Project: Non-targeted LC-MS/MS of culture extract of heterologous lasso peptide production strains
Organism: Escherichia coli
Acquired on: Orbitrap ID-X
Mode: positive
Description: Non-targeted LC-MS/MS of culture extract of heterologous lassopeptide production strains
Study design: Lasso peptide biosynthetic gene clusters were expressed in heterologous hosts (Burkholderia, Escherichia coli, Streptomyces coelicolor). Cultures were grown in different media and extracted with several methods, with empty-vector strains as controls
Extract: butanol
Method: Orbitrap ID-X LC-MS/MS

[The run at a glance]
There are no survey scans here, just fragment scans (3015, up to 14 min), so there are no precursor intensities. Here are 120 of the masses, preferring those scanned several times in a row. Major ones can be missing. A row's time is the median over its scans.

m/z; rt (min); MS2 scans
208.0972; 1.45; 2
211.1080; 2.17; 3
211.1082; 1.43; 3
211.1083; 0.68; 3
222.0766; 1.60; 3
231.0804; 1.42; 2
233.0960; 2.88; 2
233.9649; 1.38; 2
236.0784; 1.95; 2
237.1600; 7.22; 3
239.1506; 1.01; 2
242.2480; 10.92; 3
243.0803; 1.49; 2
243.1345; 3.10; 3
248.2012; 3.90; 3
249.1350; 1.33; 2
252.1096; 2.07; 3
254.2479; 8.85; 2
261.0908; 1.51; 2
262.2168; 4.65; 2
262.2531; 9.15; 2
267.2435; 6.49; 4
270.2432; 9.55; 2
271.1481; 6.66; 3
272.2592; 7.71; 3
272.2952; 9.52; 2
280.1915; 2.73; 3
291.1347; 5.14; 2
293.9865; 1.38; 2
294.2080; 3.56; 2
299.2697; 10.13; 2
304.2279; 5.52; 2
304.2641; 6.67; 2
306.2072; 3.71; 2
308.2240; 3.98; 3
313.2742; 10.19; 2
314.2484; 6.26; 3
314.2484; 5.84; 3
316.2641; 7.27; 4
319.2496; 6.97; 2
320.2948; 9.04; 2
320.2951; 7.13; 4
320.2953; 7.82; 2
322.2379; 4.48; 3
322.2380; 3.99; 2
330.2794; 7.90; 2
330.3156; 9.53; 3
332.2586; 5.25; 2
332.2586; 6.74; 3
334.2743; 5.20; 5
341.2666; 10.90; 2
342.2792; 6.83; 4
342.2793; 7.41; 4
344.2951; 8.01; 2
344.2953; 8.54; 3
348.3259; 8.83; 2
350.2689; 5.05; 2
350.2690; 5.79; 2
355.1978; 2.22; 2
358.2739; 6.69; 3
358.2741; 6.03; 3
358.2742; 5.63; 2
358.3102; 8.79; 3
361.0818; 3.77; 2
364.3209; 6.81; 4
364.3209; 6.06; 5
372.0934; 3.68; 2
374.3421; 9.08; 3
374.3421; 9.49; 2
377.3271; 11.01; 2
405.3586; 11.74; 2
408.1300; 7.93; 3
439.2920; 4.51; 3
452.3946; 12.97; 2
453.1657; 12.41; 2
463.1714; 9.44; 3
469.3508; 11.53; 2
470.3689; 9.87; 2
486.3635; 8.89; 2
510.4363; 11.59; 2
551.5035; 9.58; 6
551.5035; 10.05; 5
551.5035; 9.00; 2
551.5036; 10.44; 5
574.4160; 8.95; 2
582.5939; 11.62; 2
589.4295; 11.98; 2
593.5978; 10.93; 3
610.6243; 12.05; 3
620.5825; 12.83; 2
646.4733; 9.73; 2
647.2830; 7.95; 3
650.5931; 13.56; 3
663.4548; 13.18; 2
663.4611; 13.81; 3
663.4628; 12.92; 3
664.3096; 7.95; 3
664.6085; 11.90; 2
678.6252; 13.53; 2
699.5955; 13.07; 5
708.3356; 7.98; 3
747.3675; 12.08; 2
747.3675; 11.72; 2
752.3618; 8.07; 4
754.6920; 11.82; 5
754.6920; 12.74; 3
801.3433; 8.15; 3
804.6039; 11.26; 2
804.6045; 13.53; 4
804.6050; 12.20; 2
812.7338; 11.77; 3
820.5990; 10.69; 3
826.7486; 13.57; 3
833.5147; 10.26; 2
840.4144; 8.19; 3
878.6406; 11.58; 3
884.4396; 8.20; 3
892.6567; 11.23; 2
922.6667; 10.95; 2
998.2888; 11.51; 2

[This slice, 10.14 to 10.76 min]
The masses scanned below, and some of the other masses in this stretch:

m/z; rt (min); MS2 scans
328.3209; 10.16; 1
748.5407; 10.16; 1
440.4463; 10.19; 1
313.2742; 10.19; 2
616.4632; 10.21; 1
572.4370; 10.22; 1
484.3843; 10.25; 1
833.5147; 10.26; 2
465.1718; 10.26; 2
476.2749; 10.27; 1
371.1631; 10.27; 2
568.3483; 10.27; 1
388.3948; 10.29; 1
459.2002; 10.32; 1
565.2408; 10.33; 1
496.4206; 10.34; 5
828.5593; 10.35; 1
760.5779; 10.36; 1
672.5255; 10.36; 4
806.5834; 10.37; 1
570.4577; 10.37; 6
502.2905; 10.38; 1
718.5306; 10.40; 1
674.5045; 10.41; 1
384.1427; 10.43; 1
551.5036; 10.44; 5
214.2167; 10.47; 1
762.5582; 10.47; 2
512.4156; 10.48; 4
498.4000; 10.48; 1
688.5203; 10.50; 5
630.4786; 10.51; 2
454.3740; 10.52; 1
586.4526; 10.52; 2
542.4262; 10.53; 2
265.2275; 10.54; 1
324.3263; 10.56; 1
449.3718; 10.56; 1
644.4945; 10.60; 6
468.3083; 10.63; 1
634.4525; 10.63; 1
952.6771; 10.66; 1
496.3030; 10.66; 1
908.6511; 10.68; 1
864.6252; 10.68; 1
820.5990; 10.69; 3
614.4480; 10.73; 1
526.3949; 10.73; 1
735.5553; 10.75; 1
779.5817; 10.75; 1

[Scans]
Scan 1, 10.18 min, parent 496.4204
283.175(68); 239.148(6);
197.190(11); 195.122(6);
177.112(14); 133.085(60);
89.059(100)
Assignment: Likely formula C26H54O7 ([M+NH4]+, ion C26H58NO7+). Estimated probability 0.92. Class: Organooxygen compounds.
Peaks: 283.175: C12H27O7+; 239.148: C10H23O6+; 197.190: C13H25O+; 195.122: C8H19O5+

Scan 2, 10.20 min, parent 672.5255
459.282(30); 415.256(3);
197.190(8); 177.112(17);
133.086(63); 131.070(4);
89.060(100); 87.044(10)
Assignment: Likely formula C34H70O11 ([M+NH4]+, ion C34H74NO11+). Estimated probability 0.93.
Peaks: 197.190: C13H25O+; 177.112: C8H17O4+; 133.086: C6H13O3+; 89.060: C4H9O2+; 87.044: C4H7O2+
Possible structures for C34H70O11 [M+NH4]+ (probability): CCCCCCCCCCCCCCOCCOCCOCCOCCOCCOCCOCCOCCOCCOCCO 28%; CCCCCCCCCCCCC(C)OCCOCCOCCOCCOCCOCCOCCOCCOCCOCCO (in silico) 5%; other 67%

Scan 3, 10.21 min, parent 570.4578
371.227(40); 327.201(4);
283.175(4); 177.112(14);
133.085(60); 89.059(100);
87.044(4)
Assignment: Likely formula C29H60O9 ([M+NH4]+, ion C29H64NO9+). Estimated probability 0.96. Class: Organooxygen compounds.
Peaks: 371.227: C16H35O9+ (C13H29N lost); 283.175: C12H27O7+; 177.112: C8H17O4+; 133.085: C6H13O3+; 89.059: C4H9O2+; 87.044: C4H7O2+
Possible structures for C29H60O9 [M+NH4]+ (probability): CCCCCCCCCCCC(C)OCCOCCOCCOCCOCCOCCOCCOCCO 26%; CCCCCCCCCCCCCOCCOCCOCCOCCOCCOCCOCCOCCO 14%; CCCCCCCCCCC(CC)OCCOCCOCCOCCOCCOCCOCCOCCO (in silico) 4%; CCCCCCC(CCCCCC)OCCOCCOCCOCCOCCOCCOCCOCCO (in silico) 3%; other 53%

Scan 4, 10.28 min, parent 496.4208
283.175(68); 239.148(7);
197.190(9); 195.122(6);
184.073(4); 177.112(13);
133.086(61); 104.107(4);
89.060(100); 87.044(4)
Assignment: Likely formula C26H54O7 ([M+NH4]+, ion C26H58NO7+). Estimated probability 0.92.
Peaks: 283.175: C12H27O7+; 239.148: C10H23O6+; 197.190: C13H25O+; 195.122: C8H19O5+

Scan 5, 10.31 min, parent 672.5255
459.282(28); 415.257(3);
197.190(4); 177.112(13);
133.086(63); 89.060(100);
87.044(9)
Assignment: Likely formula C34H70O11 ([M+NH4]+, ion C34H74NO11+). Estimated probability 0.93. Class: Organooxygen compounds.
Peaks: 197.190: C13H25O+; 177.112: C8H17O4+; 133.086: C6H13O3+; 89.060: C4H9O2+; 87.044: C4H7O2+
Possible structures for C34H70O11 [M+NH4]+ (probability): CCCCCCCCCCCCCCOCCOCCOCCOCCOCCOCCOCCOCCOCCOCCO 28%; CCCCCCCCCCCCC(C)OCCOCCOCCOCCOCCOCCOCCOCCOCCOCCO (in silico) 5%; other 67%

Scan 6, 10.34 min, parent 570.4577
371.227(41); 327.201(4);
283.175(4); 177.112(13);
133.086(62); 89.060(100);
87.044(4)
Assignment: Likely formula C29H60O9 ([M+NH4]+, ion C29H64NO9+). Estimated probability 0.96.
Peaks: 371.227: C16H35O9+ (C13H29N lost); 327.201: C14H31O8+; 283.175: C12H27O7+; 177.112: C8H17O4+; 133.086: C6H13O3+; 89.060: C4H9O2+; 87.044: C4H7O2+
Possible structures for C29H60O9 [M+NH4]+ (probability): CCCCCCCCCCCC(C)OCCOCCOCCOCCOCCOCCOCCOCCO 26%; CCCCCCCCCCCCCOCCOCCOCCOCCOCCOCCOCCOCCO 14%; CCCCCCCCCCC(CC)OCCOCCOCCOCCOCCOCCOCCOCCO (in silico) 4%; CCCCCCC(CCCCCC)OCCOCCOCCOCCOCCOCCOCCOCCO (in silico) 3%; other 53%

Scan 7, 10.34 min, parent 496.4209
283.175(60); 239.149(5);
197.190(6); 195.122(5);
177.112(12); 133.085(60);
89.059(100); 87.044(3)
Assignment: Likely formula C26H54O7 ([M+NH4]+, ion C26H58NO7+). Estimated probability 0.92. Class: Organooxygen compounds.
Peaks: 283.175: C12H27O7+; 239.149: C10H23O6+; 197.190: C13H25O+; 195.122: C8H19O5+

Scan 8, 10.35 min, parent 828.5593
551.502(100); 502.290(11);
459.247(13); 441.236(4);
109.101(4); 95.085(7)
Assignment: Lipid: PI 32:0 (C41H79O13P, [M+NH4]+).
Peaks: 551.502: C35H67O4+; 95.085: C7H11+

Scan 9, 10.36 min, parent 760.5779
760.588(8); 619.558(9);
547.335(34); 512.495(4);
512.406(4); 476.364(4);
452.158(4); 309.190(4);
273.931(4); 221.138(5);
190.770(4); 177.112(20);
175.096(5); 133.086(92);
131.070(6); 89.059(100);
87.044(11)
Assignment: Likely formula C38H78O13 ([M+NH4]+, ion C38H82NO13+). Estimated probability 0.80.
Peaks: 221.138: C10H21O5+; 177.112: C8H17O4+; 175.096: C8H15O4+; 133.086: C6H13O3+; 131.070: C6H11O3+; 89.059: C4H9O2+; 87.044: C4H7O2+
Possible structures for C38H78O13 [M+NH4]+ (probability): CCCCCCCCCCCCCCOCCOCCOCCOCCOCCOCCOCCOCCOCCOCCOCCOCCO 36%; CCCCCCCCCCCCC(C)OCCOCCOCCOCCOCCOCCOCCOCCOCCOCCOCCOCCO (in silico) 3%; other 61%

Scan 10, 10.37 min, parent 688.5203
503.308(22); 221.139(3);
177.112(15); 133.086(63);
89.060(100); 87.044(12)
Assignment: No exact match. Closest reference: Polidocanol, CCCCCCCCCCCCOCCOCCOCCOCCOCCOCCOCCOCCOCCO ([M+NH4]+ 600.4681), shifted by +88.0524 (+C4H8O2). So [M+NH4]+ of C34H70O12. Treat the relationship as a lead only.
Peaks: 221.139: C10H21O5+; 177.112: C8H17O4+; 133.086: C6H13O3+; 89.060: C4H9O2+; 87.044: C4H7O2+

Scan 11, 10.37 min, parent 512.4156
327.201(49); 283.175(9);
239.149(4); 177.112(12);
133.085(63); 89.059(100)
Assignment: Likely formula C26H54O8 ([M+NH4]+, ion C26H58NO8+). Estimated probability 0.96. Class: Organooxygen compounds.
Peaks: 327.201: C14H31O8+ (C12H27N lost); 283.175: C12H27O7+; 239.149: C10H23O6+; 177.112: C8H17O4+; 133.085: C6H13O3+; 89.059: C4H9O2+

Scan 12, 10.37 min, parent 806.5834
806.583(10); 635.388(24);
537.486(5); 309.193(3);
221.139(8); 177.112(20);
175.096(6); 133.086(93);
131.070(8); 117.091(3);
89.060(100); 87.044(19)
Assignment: Likely formula C39H80O15 ([M+NH4]+, ion C39H84NO15+). Estimated probability 0.74. Class: Organooxygen compounds.
Peaks: 806.583: precursor; 177.112: C8H17O4+; 175.096: C8H15O4+; 133.086: C6H13O3+; 131.070: C6H11O3+; 89.060: C4H9O2+; 87.044: C4H7O2+

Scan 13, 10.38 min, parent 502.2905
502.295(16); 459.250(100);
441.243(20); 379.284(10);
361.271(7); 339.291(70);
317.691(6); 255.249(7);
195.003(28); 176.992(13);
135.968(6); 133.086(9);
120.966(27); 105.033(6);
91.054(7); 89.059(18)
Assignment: Composition C23H46NNaO7P+; not identified further.

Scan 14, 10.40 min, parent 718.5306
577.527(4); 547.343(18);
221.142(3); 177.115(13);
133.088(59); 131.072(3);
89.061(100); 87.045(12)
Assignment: Best ion formula, uncertain: C35H76NO13+.

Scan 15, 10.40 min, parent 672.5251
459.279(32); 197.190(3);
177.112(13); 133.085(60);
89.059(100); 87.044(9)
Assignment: Likely formula C34H70O11 ([M+NH4]+, ion C34H74NO11+). Estimated probability 0.93.
Peaks: 459.279: C20H43O11+; 177.112: C8H17O4+; 133.085: C6H13O3+; 89.059: C4H9O2+; 87.044: C4H7O2+
Possible structures for C34H70O11 [M+NH4]+ (probability): CCCCCCCCCCCCCCOCCOCCOCCOCCOCCOCCOCCOCCOCCOCCO 28%; CCCCCCCCCCCCC(C)OCCOCCOCCOCCOCCOCCOCCOCCOCCOCCO (in silico) 5%; other 67%

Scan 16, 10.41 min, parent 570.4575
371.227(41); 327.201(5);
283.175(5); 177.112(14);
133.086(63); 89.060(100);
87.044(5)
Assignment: Likely formula C29H60O9 ([M+NH4]+, ion C29H64NO9+). Estimated probability 0.96. Class: Organooxygen compounds.
Peaks: 371.227: C16H35O9+ (C13H29N lost); 327.201: C14H31O8+; 283.175: C12H27O7+; 177.112: C8H17O4+; 133.086: C6H13O3+; 89.060: C4H9O2+; 87.044: C4H7O2+
Possible structures for C29H60O9 [M+NH4]+ (probability): CCCCCCCCCCCC(C)OCCOCCOCCOCCOCCOCCOCCOCCO 26%; CCCCCCCCCCCCCOCCOCCOCCOCCOCCOCCOCCOCCO 14%; CCCCCCCCCCC(CC)OCCOCCOCCOCCOCCOCCOCCOCCO (in silico) 4%; CCCCCCC(CCCCCC)OCCOCCOCCOCCOCCOCCOCCOCCO (in silico) 3%; other 53%

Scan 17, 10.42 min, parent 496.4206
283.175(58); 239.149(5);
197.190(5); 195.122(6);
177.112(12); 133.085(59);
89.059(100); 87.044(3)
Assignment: Likely formula C26H54O7 ([M+NH4]+, ion C26H58NO7+). Estimated probability 0.92. Class: Organooxygen compounds.
Peaks: 283.175: C12H27O7+; 239.149: C10H23O6+; 197.190: C13H25O+; 195.122: C8H19O5+

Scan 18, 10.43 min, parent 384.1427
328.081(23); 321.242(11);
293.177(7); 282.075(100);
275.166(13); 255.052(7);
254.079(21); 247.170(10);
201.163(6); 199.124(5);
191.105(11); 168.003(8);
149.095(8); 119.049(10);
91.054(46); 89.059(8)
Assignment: Composition C19H21F3NO4+; not identified further.

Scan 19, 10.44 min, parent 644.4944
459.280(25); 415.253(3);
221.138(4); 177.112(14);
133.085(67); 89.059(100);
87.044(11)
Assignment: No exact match. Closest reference: Polidocanol, CCCCCCCCCCCCOCCOCCOCCOCCOCCOCCOCCOCCOCCO ([M+NH4]+ 600.4681), shifted by +44.0262 (+C2H4O). Ion C32H70NO11+, neutral C32H66O11. The link is tentative.
Peaks: 459.280: C20H43O11+ (C12H27N lost); 415.253: C18H39O10+; 221.138: C10H21O5+; 177.112: C8H17O4+; 133.085: C6H13O3+; 89.059: C4H9O2+; 87.044: C4H7O2+

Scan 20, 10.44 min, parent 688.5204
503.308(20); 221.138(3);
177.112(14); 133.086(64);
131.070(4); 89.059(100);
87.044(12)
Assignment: Level 3: related to the [M+NH4]+ ion of Polidocanol, CCCCCCCCCCCCOCCOCCOCCOCCOCCOCCOCCOCCOCCO, with +C4H8O2 (+88.0524 Da). So [M+NH4]+ of C34H70O12. The link is tentative.
Peaks: 221.138: C10H21O5+; 177.112: C8H17O4+; 133.086: C6H13O3+; 131.070: C6H11O3+; 89.059: C4H9O2+; 87.044: C4H7O2+

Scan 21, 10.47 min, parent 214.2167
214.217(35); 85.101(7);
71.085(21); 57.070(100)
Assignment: Composition C13H28NO+; not identified further. Estimated probability 1.00.
Peaks: 214.217: precursor; 85.101: C6H13+ (C7H15NO lost); 71.085: C5H11+ (C8H17NO lost); 57.070: C4H9+ (C9H19NO lost)

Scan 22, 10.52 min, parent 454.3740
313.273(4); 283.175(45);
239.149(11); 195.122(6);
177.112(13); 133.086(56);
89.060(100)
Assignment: Likely formula C23H48O7 ([M+NH4]+, ion C23H52NO7+). Estimated probability 0.98. Class: Organooxygen compounds.
Peaks: 283.175: C12H27O7+ (C11H25N lost); 239.149: C10H23O6+; 195.122: C8H19O5+; 177.112: C8H17O4+; 133.086: C6H13O3+; 89.060: C4H9O2+
Possible structures for C23H48O7 [M+NH4]+ (probability): CCCCCCCCCCCOCCOCCOCCOCCOCCOCCO 13%; CCCCCCCCCC(C)OCCOCCOCCOCCOCCOCCO (in silico) 11%; CCCCCCC(CCCC)OCCOCCOCCOCCOCCOCCO 3%; CCCCCCCCC(CC)OCCOCCOCCOCCOCCOCCO (in silico) 3%; other 70%

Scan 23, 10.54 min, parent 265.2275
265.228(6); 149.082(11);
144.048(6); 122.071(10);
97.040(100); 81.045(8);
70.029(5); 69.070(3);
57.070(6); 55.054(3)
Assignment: Best ion formula, uncertain: C16H29N2O+. Estimated probability 0.64.
Peaks: 265.228: precursor; 97.040: C4H5N2O+ (C12H24 lost); 81.045: C4H5N2+ (C12H24O lost); 70.029: C3H4NO+ (C13H25N lost); 57.070: C4H9+

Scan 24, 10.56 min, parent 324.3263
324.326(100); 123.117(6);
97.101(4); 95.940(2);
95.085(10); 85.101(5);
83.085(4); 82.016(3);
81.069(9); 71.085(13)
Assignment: Composition C21H42NO+; not identified further. Estimated probability 0.92.
Peaks: 324.326: precursor; 123.117: C9H15+; 97.101: C7H13+; 95.085: C7H11+; 85.101: C6H13+; 83.085: C6H11+; 81.069: C6H9+; 71.085: C5H11+

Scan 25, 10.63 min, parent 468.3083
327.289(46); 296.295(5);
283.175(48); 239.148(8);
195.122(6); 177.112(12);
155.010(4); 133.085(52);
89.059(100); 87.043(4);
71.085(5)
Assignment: lysophosphatidylethanolamine; LPE 17:0; C22H46NO7P; [M+H]+.
Peaks: 327.289: C20H39O3+ (C2H8NO4P lost); 296.295: C19H38NO+ (C3H9O6P lost); 177.112: C8H17O4+; 155.010: C3H8O5P+; 133.085: C6H13O3+; 89.059: C4H9O2+; 71.085: C5H11+

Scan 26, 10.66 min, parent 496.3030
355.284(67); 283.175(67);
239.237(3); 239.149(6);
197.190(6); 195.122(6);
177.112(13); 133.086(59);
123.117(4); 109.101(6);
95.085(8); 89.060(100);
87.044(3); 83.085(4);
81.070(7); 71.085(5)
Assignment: Best ion formula, uncertain: C23H47NO8P+. Estimated probability 0.58.
Peaks: 355.284: C21H39O4+ (C2H8NO4P lost); 197.190: C13H25O+; 195.122: C8H19O5+; 177.112: C8H17O4+; 133.086: C6H13O3+; 109.101: C8H13+; 95.085: C7H11+; 89.060: C4H9O2+; 83.085: C6H11+; 81.070: C6H9+; 71.085: C5H11+

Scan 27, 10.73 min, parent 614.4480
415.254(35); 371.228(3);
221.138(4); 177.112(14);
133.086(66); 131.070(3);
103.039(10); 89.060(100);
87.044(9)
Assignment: Likely formula C30H60O11 ([M+NH4]+, ion C30H64NO11+). Estimated probability 0.91. Class: Carboxylic acids and derivatives.
Peaks: 415.254: C18H39O10+ (C12H25NO lost); 177.112: C8H17O4+; 133.086: C6H13O3+; 103.039: C4H7O3+; 89.060: C4H9O2+; 87.044: C4H7O2+
Possible structures for C30H60O11 [M+NH4]+ (probability): CCCCCCCCCCCOCCOCCOCCOCCOCCOCCOCCOCCOCCC(=O)O (in silico) 11%; CCCCCCCCCCCC(=O)OCCOCCOCCOCCOCCOCCOCCOCCOCCO 6%; CCCCCCCCCCCOCCOCCOCCOCCOCCOCCOCCOCCOCC(=O)OC (in silico) 6%; other 77%

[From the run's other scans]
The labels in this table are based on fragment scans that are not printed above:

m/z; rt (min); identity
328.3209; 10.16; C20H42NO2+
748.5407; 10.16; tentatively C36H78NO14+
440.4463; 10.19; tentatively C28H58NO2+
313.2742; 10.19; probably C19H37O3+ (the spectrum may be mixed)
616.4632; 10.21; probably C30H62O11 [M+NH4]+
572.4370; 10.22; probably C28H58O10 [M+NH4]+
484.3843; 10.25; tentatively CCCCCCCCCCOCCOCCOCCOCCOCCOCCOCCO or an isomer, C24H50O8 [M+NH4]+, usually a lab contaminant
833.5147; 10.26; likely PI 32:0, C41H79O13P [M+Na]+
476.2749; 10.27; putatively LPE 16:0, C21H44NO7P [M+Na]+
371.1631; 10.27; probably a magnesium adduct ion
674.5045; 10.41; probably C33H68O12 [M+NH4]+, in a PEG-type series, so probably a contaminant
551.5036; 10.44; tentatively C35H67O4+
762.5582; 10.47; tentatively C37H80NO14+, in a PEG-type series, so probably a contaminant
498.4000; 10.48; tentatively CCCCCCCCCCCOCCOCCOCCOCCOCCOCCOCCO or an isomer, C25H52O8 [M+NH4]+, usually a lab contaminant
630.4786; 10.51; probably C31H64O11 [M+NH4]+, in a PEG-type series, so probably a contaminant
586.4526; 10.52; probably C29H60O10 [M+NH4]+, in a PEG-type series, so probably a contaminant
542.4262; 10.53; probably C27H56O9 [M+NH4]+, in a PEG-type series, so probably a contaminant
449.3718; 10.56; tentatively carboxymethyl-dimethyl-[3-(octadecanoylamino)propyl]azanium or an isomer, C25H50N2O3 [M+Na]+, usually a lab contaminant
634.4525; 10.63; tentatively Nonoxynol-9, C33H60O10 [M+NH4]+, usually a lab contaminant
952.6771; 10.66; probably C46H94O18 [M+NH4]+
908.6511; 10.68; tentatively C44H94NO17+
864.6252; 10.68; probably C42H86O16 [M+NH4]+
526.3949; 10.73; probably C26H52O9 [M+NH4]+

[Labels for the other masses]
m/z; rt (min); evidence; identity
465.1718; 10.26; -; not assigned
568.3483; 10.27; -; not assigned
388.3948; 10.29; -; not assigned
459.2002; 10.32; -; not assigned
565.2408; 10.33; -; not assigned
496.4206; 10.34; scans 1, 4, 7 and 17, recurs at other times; probably C26H54O7 [M+NH4]+ (perhaps background, or a peak's tail)
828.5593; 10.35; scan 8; PI 32:0, C41H79O13P [M+NH4]+
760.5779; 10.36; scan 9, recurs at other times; probably C38H78O13 [M+NH4]+ (perhaps background, or a peak's tail)
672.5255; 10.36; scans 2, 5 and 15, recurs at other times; probably C34H70O11 [M+NH4]+ (perhaps background, or a peak's tail)
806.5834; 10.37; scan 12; probably C39H80O15 [M+NH4]+, in a PEG-type series, so probably a contaminant
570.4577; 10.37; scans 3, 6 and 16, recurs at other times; probably C29H60O9 [M+NH4]+ (perhaps background, or a peak's tail)
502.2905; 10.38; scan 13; probably C23H46NNaO7P+
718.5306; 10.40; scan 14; tentatively C35H76NO13+, in a PEG-type series, so probably a contaminant
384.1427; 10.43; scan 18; probably C19H21F3NO4+
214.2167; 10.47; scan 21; C13H28NO+
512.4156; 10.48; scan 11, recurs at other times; probably C26H54O8 [M+NH4]+ (perhaps background, or a peak's tail)
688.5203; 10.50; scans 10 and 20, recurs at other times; probably C34H70O12 [M+NH4]+ (perhaps background, or a peak's tail)
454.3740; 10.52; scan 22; probably C23H48O7 [M+NH4]+, in a PEG-type series, so probably a contaminant
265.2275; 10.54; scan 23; tentatively C16H29N2O+
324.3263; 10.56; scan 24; C21H42NO+
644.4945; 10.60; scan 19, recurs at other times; probably C32H66O11 [M+NH4]+ (perhaps background, or a peak's tail)
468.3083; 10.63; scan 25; LPE 17:0, C22H46NO7P [M+H]+
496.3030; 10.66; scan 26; tentatively C23H47NO8P+
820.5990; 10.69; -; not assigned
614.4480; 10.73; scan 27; probably C30H60O11 [M+NH4]+
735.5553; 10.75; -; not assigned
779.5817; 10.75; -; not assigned